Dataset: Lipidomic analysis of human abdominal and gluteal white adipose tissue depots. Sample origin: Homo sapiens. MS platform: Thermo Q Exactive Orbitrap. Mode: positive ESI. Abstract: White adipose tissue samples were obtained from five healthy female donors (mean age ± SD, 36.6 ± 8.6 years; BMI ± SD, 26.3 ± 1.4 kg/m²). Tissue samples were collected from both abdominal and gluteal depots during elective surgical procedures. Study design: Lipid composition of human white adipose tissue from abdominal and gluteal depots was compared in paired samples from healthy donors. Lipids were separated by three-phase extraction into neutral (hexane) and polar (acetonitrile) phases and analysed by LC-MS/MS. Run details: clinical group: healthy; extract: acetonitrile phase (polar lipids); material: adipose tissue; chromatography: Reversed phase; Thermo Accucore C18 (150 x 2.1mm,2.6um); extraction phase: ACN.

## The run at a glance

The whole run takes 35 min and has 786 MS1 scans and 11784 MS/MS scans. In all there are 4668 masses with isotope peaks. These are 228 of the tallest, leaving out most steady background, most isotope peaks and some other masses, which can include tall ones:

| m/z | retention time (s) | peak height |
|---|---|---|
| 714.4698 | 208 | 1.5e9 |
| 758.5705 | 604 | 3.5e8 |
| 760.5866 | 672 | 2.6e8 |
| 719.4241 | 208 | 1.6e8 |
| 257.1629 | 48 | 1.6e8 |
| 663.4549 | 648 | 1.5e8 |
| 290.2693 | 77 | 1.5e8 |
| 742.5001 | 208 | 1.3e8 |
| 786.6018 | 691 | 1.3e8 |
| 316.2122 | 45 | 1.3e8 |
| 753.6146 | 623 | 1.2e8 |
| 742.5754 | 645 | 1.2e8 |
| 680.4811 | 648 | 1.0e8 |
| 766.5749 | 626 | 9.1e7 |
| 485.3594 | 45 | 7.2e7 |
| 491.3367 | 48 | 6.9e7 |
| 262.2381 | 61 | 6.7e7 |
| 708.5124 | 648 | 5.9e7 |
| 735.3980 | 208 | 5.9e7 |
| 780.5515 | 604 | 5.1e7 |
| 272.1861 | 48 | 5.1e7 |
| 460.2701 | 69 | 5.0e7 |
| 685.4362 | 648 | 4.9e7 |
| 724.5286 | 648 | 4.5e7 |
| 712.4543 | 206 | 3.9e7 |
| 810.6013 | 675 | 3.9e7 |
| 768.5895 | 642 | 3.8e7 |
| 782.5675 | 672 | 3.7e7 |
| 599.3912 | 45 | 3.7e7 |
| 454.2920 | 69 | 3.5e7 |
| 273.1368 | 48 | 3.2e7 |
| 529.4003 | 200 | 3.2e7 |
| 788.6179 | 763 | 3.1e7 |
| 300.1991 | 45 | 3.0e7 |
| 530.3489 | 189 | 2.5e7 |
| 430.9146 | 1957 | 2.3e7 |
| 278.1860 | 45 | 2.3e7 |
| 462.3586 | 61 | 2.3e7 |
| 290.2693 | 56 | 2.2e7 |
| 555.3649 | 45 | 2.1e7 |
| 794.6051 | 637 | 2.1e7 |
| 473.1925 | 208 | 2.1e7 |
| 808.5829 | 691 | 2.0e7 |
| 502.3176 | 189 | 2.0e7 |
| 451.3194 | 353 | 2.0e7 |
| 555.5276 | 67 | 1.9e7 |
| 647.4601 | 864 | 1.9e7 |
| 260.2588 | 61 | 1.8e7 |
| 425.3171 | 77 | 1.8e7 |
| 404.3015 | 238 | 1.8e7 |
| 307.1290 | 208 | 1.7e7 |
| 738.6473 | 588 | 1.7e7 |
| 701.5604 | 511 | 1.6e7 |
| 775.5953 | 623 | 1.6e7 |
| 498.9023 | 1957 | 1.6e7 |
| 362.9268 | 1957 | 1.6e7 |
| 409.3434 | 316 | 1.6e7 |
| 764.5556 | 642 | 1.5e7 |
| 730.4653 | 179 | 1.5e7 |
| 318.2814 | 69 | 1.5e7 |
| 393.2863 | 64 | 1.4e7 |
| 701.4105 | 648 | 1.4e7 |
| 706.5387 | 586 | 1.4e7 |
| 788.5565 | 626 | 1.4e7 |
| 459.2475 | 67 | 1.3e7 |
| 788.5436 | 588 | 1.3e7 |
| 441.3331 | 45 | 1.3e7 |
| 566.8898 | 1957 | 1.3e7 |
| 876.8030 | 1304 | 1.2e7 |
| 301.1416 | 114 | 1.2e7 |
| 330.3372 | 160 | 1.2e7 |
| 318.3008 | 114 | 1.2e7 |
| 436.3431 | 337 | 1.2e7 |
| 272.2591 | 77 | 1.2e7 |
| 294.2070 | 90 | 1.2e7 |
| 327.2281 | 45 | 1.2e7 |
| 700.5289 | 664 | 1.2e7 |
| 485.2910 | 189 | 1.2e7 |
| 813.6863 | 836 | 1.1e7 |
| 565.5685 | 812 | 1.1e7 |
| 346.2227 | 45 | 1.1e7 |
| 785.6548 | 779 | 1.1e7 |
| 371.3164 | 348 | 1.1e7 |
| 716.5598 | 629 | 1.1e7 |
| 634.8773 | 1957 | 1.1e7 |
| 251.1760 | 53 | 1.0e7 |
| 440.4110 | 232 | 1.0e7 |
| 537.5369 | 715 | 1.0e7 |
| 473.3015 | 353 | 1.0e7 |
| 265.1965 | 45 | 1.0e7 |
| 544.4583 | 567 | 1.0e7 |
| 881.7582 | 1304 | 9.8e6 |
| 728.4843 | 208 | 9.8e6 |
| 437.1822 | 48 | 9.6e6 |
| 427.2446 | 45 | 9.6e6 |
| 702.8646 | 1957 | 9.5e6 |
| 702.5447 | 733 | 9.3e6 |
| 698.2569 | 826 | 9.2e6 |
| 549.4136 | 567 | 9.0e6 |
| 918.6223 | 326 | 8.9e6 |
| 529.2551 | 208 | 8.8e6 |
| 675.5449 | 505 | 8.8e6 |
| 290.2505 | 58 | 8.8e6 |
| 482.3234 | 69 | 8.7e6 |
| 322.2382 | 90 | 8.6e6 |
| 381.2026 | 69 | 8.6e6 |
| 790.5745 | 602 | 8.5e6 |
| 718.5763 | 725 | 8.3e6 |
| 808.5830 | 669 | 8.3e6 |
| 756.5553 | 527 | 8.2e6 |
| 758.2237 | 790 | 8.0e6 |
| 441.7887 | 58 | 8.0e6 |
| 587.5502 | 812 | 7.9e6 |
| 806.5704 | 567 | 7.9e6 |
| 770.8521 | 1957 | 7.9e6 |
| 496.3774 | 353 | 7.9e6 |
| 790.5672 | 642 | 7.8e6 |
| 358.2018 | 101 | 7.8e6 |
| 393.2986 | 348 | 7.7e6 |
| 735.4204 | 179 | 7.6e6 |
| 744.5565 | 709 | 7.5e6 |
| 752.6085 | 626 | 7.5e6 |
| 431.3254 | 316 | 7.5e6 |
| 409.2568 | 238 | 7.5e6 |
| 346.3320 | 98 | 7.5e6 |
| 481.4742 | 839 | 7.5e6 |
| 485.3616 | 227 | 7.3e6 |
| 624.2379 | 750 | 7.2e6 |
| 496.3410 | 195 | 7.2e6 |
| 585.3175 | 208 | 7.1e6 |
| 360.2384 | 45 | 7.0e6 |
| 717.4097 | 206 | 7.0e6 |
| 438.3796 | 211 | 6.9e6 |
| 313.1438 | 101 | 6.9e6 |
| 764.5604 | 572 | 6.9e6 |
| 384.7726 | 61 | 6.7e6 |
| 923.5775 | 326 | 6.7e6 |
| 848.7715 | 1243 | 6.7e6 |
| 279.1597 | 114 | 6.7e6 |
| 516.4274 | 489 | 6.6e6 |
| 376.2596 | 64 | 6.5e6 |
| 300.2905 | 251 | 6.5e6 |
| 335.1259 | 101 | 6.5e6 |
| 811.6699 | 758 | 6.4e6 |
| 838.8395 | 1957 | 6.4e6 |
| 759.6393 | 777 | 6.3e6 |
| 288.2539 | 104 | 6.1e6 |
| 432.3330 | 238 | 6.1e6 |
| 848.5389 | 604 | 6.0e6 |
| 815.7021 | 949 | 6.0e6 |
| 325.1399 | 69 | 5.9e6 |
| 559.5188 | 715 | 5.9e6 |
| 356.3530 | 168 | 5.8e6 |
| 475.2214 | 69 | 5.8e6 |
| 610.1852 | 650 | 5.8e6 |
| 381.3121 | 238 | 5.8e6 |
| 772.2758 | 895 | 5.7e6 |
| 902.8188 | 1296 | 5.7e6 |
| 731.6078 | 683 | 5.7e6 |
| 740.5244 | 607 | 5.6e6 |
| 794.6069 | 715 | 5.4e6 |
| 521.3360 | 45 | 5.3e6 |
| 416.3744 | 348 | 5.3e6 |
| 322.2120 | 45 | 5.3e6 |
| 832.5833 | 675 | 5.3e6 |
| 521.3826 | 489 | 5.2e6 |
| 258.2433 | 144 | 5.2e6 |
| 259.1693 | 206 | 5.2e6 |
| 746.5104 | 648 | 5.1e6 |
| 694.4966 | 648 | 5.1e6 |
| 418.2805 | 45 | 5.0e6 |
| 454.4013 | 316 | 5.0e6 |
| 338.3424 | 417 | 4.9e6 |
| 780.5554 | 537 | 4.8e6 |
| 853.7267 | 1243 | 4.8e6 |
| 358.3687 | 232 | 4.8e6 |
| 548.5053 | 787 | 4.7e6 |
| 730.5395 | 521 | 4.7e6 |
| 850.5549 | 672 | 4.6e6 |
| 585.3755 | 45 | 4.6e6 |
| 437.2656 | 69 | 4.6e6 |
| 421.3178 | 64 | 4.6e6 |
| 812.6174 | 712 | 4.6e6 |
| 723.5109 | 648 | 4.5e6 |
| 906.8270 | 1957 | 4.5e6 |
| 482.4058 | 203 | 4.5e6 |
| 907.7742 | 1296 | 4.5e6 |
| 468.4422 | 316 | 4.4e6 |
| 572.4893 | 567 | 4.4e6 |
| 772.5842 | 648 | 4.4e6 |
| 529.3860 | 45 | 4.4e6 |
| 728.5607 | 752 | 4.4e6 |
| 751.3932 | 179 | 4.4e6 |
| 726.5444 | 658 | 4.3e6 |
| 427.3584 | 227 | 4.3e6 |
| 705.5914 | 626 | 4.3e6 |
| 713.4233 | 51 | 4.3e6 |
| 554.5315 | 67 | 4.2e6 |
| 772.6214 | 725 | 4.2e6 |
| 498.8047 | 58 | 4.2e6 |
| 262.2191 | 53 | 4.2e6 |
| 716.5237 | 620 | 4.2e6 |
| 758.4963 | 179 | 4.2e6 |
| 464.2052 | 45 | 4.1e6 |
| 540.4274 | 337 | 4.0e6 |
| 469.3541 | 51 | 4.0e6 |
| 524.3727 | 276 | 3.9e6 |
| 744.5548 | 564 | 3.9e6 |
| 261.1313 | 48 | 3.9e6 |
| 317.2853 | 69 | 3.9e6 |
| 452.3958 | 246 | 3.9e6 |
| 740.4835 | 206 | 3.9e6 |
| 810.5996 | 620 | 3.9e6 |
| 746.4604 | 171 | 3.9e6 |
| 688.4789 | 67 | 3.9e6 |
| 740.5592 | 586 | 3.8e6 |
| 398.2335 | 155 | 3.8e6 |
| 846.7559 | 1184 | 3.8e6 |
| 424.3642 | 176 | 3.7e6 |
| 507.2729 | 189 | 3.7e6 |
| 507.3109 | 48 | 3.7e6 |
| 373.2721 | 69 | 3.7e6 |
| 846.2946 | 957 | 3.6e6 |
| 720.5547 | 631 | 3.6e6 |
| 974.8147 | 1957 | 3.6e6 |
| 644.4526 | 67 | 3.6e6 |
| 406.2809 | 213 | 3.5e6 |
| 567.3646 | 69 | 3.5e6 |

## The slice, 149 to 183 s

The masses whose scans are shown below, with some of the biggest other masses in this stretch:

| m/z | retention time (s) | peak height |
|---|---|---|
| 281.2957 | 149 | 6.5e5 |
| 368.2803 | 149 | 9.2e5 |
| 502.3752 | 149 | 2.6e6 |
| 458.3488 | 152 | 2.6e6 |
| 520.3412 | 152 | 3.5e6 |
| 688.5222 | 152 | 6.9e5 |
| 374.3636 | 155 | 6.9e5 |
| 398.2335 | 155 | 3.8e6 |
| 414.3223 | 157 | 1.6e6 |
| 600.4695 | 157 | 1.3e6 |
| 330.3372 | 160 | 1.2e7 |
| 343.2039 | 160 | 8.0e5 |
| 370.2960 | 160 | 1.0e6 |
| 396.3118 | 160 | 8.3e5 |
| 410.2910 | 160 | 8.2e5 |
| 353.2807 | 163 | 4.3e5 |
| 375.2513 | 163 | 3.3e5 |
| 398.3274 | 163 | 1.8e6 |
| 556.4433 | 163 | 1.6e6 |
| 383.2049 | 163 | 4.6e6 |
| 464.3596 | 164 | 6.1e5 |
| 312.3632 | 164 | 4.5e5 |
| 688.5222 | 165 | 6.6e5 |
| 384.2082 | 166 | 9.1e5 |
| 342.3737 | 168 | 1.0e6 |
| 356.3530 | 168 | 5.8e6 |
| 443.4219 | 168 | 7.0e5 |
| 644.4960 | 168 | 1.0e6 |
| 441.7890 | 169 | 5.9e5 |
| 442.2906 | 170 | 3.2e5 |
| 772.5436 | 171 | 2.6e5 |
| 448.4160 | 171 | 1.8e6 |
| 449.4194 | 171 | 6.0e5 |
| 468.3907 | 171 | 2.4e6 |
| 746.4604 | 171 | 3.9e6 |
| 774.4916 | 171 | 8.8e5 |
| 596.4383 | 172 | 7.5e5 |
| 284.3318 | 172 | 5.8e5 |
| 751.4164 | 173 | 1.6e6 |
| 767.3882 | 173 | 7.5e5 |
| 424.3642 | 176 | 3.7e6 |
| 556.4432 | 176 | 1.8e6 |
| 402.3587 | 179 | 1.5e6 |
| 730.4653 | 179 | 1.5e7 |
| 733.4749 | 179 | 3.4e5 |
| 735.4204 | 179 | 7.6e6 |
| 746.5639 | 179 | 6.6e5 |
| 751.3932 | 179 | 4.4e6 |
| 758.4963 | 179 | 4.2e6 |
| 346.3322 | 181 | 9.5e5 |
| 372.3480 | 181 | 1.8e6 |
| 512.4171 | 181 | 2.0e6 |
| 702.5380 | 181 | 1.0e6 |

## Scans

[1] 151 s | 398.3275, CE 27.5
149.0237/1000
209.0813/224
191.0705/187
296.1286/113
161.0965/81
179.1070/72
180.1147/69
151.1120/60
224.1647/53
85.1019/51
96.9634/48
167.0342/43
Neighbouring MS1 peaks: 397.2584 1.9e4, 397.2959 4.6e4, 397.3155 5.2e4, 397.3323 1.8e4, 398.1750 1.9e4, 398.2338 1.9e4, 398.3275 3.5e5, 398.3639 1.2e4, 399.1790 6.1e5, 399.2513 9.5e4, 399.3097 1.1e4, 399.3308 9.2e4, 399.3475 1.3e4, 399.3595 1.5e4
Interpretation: Tentative composition C23H44NO4+. A better scan would help confirm this.

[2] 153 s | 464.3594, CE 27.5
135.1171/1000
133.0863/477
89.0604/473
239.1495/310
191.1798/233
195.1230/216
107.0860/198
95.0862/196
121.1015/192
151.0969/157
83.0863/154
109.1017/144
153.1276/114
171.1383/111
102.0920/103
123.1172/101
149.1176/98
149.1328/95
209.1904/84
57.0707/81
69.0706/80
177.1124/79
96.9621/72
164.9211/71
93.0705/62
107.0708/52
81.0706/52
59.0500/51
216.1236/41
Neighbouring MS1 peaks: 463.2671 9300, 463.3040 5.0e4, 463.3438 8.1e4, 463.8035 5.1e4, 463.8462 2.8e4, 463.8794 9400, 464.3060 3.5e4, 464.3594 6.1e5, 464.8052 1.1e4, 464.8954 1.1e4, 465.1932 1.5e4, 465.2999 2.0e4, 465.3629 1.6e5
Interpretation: Tentative composition C24H50NO7+. This spectrum alone may not be enough to confirm it. Confidence 0.81.
Peaks:
  239.1495 = C10H23O6+
  216.1236 = C10H18NO4+
  209.1904 = C14H25O+
  195.1230 = C8H19O5+
  191.1798 = C14H23+
  171.1383 = C10H19O2+
  153.1276 = C10H17O+
  151.0969 = C6H15O4+
  149.1328 = C11H17+
  149.1176 = C7H17O3+
  135.1171 = C10H15+
  123.1172 = C9H15+
  121.1015 = C9H13+
  109.1017 = C8H13+
  107.0860 = C8H11+
  107.0708 = C4H11O3+
  95.0862 = C7H11+
  93.0705 = C7H9+
  83.0863 = C6H11+
  81.0706 = C6H9+
  69.0706 = C5H9+
  59.0500 = C3H7O+
  57.0707 = C4H9+
Structure candidates for C24H46O7 [M+NH4]+, most likely first:
  0.48 Tetraethylene glycol di(2-ethylhexanoate), CCCCC(CC)C(=O)OCCOCCOCCOCCOC(=O)C(CC)CCCC
  0.03 2-[2-[2-(2-octanoyloxyethoxy)ethoxy]ethoxy]ethyl octanoate, CCCCCCCC(=O)OCCOCCOCCOCCOC(=O)CCCCCCC
  0.49 other

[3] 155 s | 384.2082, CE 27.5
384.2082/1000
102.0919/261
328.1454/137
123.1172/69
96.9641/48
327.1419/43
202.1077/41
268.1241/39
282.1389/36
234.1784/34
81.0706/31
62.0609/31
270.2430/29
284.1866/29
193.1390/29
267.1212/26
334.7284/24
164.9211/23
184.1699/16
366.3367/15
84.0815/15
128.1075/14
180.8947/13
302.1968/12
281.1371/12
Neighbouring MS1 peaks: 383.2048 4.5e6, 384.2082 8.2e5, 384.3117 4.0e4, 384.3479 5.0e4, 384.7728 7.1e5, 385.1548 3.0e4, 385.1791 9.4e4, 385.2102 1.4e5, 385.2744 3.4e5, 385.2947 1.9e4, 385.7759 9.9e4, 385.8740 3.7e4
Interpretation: The ion is C18H32NaO7+. What was isolated is the M+1 isotope of that ion.

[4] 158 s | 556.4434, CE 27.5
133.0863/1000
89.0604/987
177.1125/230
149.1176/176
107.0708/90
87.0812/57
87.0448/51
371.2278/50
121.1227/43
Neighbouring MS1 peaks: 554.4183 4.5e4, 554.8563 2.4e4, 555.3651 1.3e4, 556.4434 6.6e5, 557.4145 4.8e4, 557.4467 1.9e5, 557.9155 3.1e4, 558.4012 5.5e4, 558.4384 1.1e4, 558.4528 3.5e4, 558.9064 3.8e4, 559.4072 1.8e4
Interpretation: Tentatively Octaethylene glycol monododecyl ether, CCCCCCCCCCCCOCCOCCOCCOCCOCCOCCOCCOCCO or a related isomer (C28H58O9, [M+NH4]+). Confidence 0.70. Class: Organooxygen compounds.
Peaks:
  371.2278 = C16H35O9+
  177.1125 = C8H17O4+
  149.1176 = C7H17O3+
  133.0863 = C6H13O3+
  107.0708 = C4H11O3+
  89.0604 = C4H9O2+
  87.0812 = C5H11O+
  87.0448 = C4H7O2+

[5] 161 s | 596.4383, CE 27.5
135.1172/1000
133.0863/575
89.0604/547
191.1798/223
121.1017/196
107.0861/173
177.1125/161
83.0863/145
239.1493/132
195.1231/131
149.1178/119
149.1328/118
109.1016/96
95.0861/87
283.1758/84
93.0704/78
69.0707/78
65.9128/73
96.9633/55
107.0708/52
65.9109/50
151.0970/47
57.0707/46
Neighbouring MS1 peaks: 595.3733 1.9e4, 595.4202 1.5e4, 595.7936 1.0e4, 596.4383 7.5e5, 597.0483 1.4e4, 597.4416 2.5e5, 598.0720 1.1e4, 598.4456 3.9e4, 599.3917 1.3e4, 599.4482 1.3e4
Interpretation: Tentative composition C30H62NO10+. Confidence 0.52.
Peaks:
  283.1758 = C12H27O7+
  239.1493 = C10H23O6+
  195.1231 = C8H19O5+
  191.1798 = C14H23+
  177.1125 = C8H17O4+
  151.0970 = C6H15O4+
  149.1328 = C11H17+
  149.1178 = C7H17O3+
  135.1172 = C10H15+
  133.0863 = C6H13O3+
  121.1017 = C9H13+
  109.1016 = C8H13+
  107.0861 = C8H11+
  107.0708 = C4H11O3+
  95.0861 = C7H11+
  93.0704 = C7H9+
  89.0604 = C4H9O2+
  83.0863 = C6H11+
  69.0707 = C5H9+
  57.0707 = C4H9+

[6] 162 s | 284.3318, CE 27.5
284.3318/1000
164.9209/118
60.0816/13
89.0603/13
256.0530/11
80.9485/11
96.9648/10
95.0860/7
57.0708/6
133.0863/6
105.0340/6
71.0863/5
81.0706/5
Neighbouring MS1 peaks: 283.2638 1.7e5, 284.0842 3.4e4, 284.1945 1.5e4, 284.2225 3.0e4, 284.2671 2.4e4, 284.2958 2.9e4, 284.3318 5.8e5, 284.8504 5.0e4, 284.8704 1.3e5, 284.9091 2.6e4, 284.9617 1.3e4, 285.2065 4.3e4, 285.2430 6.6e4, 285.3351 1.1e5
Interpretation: Tentative composition C19H42N+. This spectrum alone may not be enough to confirm it.

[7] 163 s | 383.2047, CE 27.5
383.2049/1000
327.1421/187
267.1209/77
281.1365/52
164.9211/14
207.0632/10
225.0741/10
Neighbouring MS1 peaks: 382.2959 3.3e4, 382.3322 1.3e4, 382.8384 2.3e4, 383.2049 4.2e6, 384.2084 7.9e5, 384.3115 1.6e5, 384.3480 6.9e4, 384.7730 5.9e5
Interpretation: Likely Tributyl citrate, CCCCOC(=O)CC(O)(CC(=O)OCCCC)C(=O)OCCCC (C18H32O7, [M+Na]+). Confidence 0.88. Class: Carboxylic acids and derivatives.
Peaks:
  383.2049 = C18H32NaO7+ precursor
  327.1421 = C14H24NaO7+ (C4H8 lost)
  281.1365 = C13H22NaO5+
  267.1209 = C12H20NaO5+
  225.0741 = C9H14NaO5+
  207.0632 = C9H12NaO4+
Structure candidates for C18H32O7 [M+Na]+, most likely first:
  0.88 Tributyl citrate, CCCCOC(=O)CC(O)(CC(=O)OCCCC)C(=O)OCCCC
  0.06 tris(2-methylpropyl) 2-hydroxypropane-1,2,3-tricarboxylate, CC(C)COC(=O)CC(O)(CC(=O)OCC(C)C)C(=O)OCC(C)C
  0.06 other

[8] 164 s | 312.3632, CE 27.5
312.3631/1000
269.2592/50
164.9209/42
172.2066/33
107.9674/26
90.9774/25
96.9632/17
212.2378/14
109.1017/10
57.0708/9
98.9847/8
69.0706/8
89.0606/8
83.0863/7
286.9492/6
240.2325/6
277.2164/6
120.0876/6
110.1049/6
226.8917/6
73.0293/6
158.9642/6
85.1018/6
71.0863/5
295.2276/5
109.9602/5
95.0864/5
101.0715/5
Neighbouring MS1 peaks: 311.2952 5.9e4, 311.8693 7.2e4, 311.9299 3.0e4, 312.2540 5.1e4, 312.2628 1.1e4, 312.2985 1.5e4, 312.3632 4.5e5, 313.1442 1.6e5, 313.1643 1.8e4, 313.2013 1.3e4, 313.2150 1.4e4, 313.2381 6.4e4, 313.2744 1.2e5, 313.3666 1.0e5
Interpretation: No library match. No formula scored well. Low-mass fragments fit 172.2066 C11H26N+, 109.1017 C8H13+, 101.0715 C4H9N2O+, 85.1018 C6H13+, 83.0863 C6H11+.

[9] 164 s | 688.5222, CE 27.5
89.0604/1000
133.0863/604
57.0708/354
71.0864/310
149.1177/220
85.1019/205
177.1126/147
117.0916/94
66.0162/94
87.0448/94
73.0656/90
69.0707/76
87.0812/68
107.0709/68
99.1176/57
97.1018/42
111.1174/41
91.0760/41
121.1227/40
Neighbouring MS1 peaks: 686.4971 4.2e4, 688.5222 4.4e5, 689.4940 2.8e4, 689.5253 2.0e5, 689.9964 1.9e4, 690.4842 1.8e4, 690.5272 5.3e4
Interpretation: Tentatively CCCCCCCCCCCCOCCOCCOCCOCCOCCOCCOCCOCCOCCOCCOCCO or a related isomer (C34H70O12, [M+NH4]+). Confidence 0.56. Class: Organooxygen compounds.
Peaks:
  177.1126 = C8H17O4+
  149.1177 = C7H17O3+
  133.0863 = C6H13O3+
  117.0916 = C6H13O2+
  111.1174 = C8H15+
  107.0709 = C4H11O3+
  99.1176 = C7H15+
  97.1018 = C7H13+
  91.0760 = C4H11O2+
  89.0604 = C4H9O2+
  87.0812 = C5H11O+
  87.0448 = C4H7O2+
  85.1019 = C6H13+
  73.0656 = C4H9O+
  71.0864 = C5H11+
  69.0707 = C5H9+
  57.0708 = C4H9+

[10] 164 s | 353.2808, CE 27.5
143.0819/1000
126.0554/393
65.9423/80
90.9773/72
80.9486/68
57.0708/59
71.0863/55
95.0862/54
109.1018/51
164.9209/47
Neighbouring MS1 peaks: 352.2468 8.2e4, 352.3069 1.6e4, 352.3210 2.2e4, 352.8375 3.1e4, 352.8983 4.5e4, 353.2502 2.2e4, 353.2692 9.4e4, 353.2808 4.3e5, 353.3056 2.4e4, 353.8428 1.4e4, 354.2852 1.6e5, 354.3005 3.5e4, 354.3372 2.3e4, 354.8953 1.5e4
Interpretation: C20H37N2O3+; most likely C20H36N2O3 as [M+H]+. No structure assigned. Confidence 0.83.
Peaks:
  143.0819 = C6H11N2O2+
  126.0554 = C6H8NO2+
  109.1018 = C8H13+
  95.0862 = C7H11+
  71.0863 = C5H11+
  57.0708 = C4H9+
Structure candidates for C20H36N2O3 [M+H]+, most likely first:
  0.24 N-[2-(2,5-dioxopyrrolidin-1-yl)ethyl]tetradecanamide, CCCCCCCCCCCCCC(=O)NCCN1C(=O)CCC1=O
  0.76 other

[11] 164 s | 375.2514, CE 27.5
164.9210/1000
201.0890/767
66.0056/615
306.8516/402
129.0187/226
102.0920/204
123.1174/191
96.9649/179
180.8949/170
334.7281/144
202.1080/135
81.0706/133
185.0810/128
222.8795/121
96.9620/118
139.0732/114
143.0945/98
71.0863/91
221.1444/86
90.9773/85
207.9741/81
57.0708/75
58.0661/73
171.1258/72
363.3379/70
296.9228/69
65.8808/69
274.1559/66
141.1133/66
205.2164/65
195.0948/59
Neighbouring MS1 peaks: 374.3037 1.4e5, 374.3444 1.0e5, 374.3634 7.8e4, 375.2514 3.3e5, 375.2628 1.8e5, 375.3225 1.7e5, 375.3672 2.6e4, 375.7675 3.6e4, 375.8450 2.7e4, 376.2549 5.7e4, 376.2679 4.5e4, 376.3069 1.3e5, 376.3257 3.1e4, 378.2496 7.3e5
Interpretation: The ion is C21H36NaO4+. This ion alone may not settle the call. The spectrum may be mixed.

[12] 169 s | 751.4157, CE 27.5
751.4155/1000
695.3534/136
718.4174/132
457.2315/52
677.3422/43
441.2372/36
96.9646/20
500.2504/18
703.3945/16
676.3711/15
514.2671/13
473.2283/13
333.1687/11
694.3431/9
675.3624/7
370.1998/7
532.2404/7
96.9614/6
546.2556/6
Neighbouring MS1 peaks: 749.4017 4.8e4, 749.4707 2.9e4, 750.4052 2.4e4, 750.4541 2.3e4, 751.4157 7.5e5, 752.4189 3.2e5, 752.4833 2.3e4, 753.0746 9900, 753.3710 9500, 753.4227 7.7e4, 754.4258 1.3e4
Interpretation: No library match. Ranked ion formulas (unconfirmed): C40H60N2NaO10+ 0.17; C35H64N2O13P+ 0.15. Losses from the precursor: C4H8 to 695.3534.

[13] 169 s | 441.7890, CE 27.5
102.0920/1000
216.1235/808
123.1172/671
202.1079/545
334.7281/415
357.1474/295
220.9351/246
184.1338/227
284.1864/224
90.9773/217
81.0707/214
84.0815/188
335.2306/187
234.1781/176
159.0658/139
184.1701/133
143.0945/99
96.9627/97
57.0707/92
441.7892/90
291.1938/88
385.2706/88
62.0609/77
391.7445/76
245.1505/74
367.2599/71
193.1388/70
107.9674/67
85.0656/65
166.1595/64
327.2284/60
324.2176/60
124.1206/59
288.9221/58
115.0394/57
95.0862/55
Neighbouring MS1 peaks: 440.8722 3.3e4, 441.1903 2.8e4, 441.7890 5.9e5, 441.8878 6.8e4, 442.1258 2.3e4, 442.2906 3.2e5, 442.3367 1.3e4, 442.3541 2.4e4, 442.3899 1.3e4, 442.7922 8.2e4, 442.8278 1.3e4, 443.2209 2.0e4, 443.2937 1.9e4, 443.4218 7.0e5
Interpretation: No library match. No formula scored well. Low-mass fragments fit 166.1595 C11H20N+, 159.0658 C7H11O4+, 123.1172 C9H15+, 115.0394 C5H7O3+, 102.0920 C5H12NO+, 95.0862 C7H11+.

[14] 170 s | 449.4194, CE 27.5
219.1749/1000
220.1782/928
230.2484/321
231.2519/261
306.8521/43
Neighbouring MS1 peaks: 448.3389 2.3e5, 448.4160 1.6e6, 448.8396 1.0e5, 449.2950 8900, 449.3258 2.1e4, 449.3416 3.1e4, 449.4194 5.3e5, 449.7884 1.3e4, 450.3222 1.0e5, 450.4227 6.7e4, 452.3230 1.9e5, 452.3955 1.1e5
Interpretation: The ion is C29H54NO2+. Confidence 0.97. Class: Benzene and substituted derivatives. What was isolated is the M+1 isotope of that ion.

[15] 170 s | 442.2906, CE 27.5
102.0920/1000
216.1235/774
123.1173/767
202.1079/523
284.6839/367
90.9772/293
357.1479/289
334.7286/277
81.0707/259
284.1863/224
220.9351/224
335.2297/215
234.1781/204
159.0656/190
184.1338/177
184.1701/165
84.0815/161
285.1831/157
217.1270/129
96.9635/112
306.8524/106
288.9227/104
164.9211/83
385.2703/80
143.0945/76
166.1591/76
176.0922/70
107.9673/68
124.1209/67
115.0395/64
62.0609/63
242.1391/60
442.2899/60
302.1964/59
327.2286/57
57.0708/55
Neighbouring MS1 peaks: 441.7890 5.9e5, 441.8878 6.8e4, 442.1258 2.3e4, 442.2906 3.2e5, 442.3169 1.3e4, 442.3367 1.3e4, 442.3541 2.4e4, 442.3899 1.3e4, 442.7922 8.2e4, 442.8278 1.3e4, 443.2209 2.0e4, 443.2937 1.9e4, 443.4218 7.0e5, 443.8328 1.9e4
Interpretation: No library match. No formula scored well. Low-mass fragments fit 166.1591 C11H20N+, 159.0656 C7H11O4+, 123.1173 C9H15+, 115.0395 C5H7O3+, 102.0920 C5H12NO+.

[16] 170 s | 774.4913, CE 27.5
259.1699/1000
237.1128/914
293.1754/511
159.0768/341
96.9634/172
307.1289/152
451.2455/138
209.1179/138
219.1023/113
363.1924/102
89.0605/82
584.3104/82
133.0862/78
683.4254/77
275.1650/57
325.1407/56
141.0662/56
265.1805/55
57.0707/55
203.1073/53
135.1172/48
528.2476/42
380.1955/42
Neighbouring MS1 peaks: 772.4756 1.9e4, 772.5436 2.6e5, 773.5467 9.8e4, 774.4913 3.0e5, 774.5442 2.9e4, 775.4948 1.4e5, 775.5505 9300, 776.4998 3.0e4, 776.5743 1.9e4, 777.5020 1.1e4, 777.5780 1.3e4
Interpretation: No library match. No formula scored well. Low-mass fragments fit 159.0768 C6H11N2O3+, 141.0662 C6H9N2O2+, 133.0862 C6H13O3+.

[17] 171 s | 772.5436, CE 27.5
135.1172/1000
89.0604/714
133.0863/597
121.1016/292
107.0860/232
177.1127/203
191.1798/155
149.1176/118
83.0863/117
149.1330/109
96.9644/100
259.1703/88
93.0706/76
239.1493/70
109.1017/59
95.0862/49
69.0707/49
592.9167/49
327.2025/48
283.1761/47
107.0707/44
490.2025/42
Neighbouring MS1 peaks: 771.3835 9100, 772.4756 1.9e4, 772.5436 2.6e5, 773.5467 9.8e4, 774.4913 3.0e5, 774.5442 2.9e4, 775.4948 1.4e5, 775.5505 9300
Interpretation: Tentative composition C38H78NO14+. This spectrum alone may not be enough to confirm it. Confidence 0.80.
Peaks:
  327.2025 = C14H31O8+
  283.1761 = C12H27O7+
  259.1703 = C17H23O2+
  239.1493 = C10H23O6+
  191.1798 = C14H23+
  177.1127 = C8H17O4+
  149.1330 = C11H17+
  149.1176 = C7H17O3+
  135.1172 = C10H15+
  133.0863 = C6H13O3+
  121.1016 = C9H13+
  109.1017 = C8H13+
  107.0860 = C8H11+
  107.0707 = C4H11O3+
  95.0862 = C7H11+
  93.0706 = C7H9+
  89.0604 = C4H9O2+
  83.0863 = C6H11+
  69.0707 = C5H9+

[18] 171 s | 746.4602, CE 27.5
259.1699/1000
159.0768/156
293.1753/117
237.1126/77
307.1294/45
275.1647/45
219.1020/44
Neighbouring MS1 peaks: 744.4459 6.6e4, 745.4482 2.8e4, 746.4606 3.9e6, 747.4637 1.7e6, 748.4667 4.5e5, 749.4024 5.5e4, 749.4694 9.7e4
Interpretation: Tentative composition C40H64N3O10+. Confidence 0.54.
Peaks:
  307.1294 = C15H19N2O5+
  293.1753 = C17H25O4+
  275.1647 = C17H23O3+
  259.1699 = C17H23O2+
  237.1126 = C13H17O4+
  219.1020 = C13H15O3+
  159.0768 = C6H11N2O3+

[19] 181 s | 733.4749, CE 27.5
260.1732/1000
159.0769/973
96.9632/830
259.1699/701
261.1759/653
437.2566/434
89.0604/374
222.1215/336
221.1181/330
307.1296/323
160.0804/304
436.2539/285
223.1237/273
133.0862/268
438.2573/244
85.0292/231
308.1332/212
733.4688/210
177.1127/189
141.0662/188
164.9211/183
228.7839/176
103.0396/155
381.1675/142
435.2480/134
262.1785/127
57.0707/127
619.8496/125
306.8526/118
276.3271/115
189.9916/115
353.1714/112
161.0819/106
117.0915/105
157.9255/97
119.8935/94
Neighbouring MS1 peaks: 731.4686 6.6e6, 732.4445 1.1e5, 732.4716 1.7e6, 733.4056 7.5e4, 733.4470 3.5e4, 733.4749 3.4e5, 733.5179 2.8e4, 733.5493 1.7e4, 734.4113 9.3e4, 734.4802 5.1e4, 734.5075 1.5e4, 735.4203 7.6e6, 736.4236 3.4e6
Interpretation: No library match. No formula scored well. Low-mass fragments fit 159.0769 C6H11N2O3+, 141.0662 C6H9N2O2+, 133.0862 C6H13O3+, 117.0915 C6H13O2+, 103.0396 C4H7O3+, 89.0604 C4H9O2+.

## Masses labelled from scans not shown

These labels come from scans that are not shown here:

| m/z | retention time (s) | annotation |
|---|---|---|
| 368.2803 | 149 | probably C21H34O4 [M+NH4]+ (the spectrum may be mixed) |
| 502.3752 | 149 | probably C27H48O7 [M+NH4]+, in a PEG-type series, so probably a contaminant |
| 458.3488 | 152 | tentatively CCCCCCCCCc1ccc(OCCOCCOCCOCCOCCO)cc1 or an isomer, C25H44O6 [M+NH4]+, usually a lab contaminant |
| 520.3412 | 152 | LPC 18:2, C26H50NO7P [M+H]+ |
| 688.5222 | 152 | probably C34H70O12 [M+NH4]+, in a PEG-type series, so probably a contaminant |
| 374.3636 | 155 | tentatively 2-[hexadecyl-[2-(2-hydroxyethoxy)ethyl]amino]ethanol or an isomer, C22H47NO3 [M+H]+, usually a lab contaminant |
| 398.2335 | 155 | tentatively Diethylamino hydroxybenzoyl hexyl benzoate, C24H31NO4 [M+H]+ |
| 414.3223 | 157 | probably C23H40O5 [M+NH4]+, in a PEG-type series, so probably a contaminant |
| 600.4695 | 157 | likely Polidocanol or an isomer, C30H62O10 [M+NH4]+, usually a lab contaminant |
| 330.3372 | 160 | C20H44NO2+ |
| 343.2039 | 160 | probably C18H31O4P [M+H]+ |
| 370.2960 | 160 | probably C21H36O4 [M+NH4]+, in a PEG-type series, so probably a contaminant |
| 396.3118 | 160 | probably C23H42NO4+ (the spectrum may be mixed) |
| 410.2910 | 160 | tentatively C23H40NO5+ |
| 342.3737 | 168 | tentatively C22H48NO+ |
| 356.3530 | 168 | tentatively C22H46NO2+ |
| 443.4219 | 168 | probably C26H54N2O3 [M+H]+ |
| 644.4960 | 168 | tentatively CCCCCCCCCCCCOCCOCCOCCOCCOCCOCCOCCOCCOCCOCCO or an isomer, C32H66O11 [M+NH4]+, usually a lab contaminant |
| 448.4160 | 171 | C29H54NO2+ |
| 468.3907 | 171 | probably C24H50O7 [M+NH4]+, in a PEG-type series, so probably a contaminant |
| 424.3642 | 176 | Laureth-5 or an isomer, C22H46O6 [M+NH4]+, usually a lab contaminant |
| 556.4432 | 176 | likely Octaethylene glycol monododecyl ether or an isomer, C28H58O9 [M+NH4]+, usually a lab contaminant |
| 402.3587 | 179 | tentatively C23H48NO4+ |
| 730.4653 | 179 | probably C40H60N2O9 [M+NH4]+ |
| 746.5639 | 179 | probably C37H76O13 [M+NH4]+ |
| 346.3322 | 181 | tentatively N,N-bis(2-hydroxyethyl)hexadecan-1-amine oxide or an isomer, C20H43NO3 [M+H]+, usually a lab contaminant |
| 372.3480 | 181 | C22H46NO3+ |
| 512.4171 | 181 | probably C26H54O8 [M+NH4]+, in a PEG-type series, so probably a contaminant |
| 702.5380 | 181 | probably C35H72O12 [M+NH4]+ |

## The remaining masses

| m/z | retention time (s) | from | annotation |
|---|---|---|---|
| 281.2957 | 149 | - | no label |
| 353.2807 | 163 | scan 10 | probably C20H36N2O3 [M+H]+ |
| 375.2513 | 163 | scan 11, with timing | probably [M+Na]+ of the molecule that gives 370.2960 (C21H36O4), in a PEG-type series, so probably a contaminant |
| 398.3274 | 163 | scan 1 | tentatively C23H44NO4+ |
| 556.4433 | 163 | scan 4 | tentatively Octaethylene glycol monododecyl ether or an isomer, C28H58O9 [M+NH4]+, usually a lab contaminant |
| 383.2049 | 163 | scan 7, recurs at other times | likely Tributyl citrate, C18H32O7 [M+Na]+, usually a lab contaminant (perhaps background, or a peak's tail) |
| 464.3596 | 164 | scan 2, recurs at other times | tentatively C24H50NO7+ (perhaps background, or a peak's tail) |
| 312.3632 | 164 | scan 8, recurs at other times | no label (perhaps background, or a peak's tail) |
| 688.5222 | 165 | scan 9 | tentatively CCCCCCCCCCCCOCCOCCOCCOCCOCCOCCOCCOCCOCCOCCOCCO or an isomer, C34H70O12 [M+NH4]+, usually a lab contaminant |
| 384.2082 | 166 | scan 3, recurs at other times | perhaps an isotope peak of C18H32NaO7+ (perhaps background, or a peak's tail) |
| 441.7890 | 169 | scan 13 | no label |
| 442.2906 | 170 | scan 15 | no label |
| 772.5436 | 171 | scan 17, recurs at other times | tentatively C38H78NO14+ (perhaps background, or a peak's tail) |
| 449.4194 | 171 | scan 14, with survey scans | probably an isotope peak of 448.4160 |
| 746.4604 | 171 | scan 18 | tentatively C40H64N3O10+, which with 751.4164 and 767.3882 fits [M+NH4]+ of C40H60N2O10 |
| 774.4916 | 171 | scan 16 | no label |
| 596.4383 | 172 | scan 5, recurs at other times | tentatively C30H62NO10+ (perhaps background, or a peak's tail) |
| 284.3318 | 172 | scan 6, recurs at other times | tentatively C19H42N+ (perhaps background, or a peak's tail) |
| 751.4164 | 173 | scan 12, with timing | probably [M+Na]+ of the molecule that gives 746.4604 (tentatively C40H60N2O10) |
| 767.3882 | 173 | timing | probably [M+K]+ of the molecule that gives 746.4604 (tentatively C40H60N2O10) |
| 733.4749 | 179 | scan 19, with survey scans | probably an isotope peak of 730.4653 |
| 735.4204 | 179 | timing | probably [M+Na]+ of the molecule that gives 730.4653 (C40H60N2O9) |
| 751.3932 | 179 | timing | probably [M+K]+ of the molecule that gives 730.4653 (C40H60N2O9) |
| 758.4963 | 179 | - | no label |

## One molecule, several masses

- At 160 s, 2 masses probably come from one molecule, C21H36O4, in a PEG-type series, so probably a contaminant: 370.2960 [M+NH4]+ and 375.2513 [M+Na]+.
- At 171 s, 3 masses probably come from one molecule, C40H60N2O10: 746.4604 [M+NH4]+, 751.4164 [M+Na]+ and 767.3882 [M+K]+.
- At 179 s, 3 masses probably come from one molecule, C40H60N2O9: 730.4653 [M+NH4]+, 735.4204 [M+Na]+ and 751.3932 [M+K]+.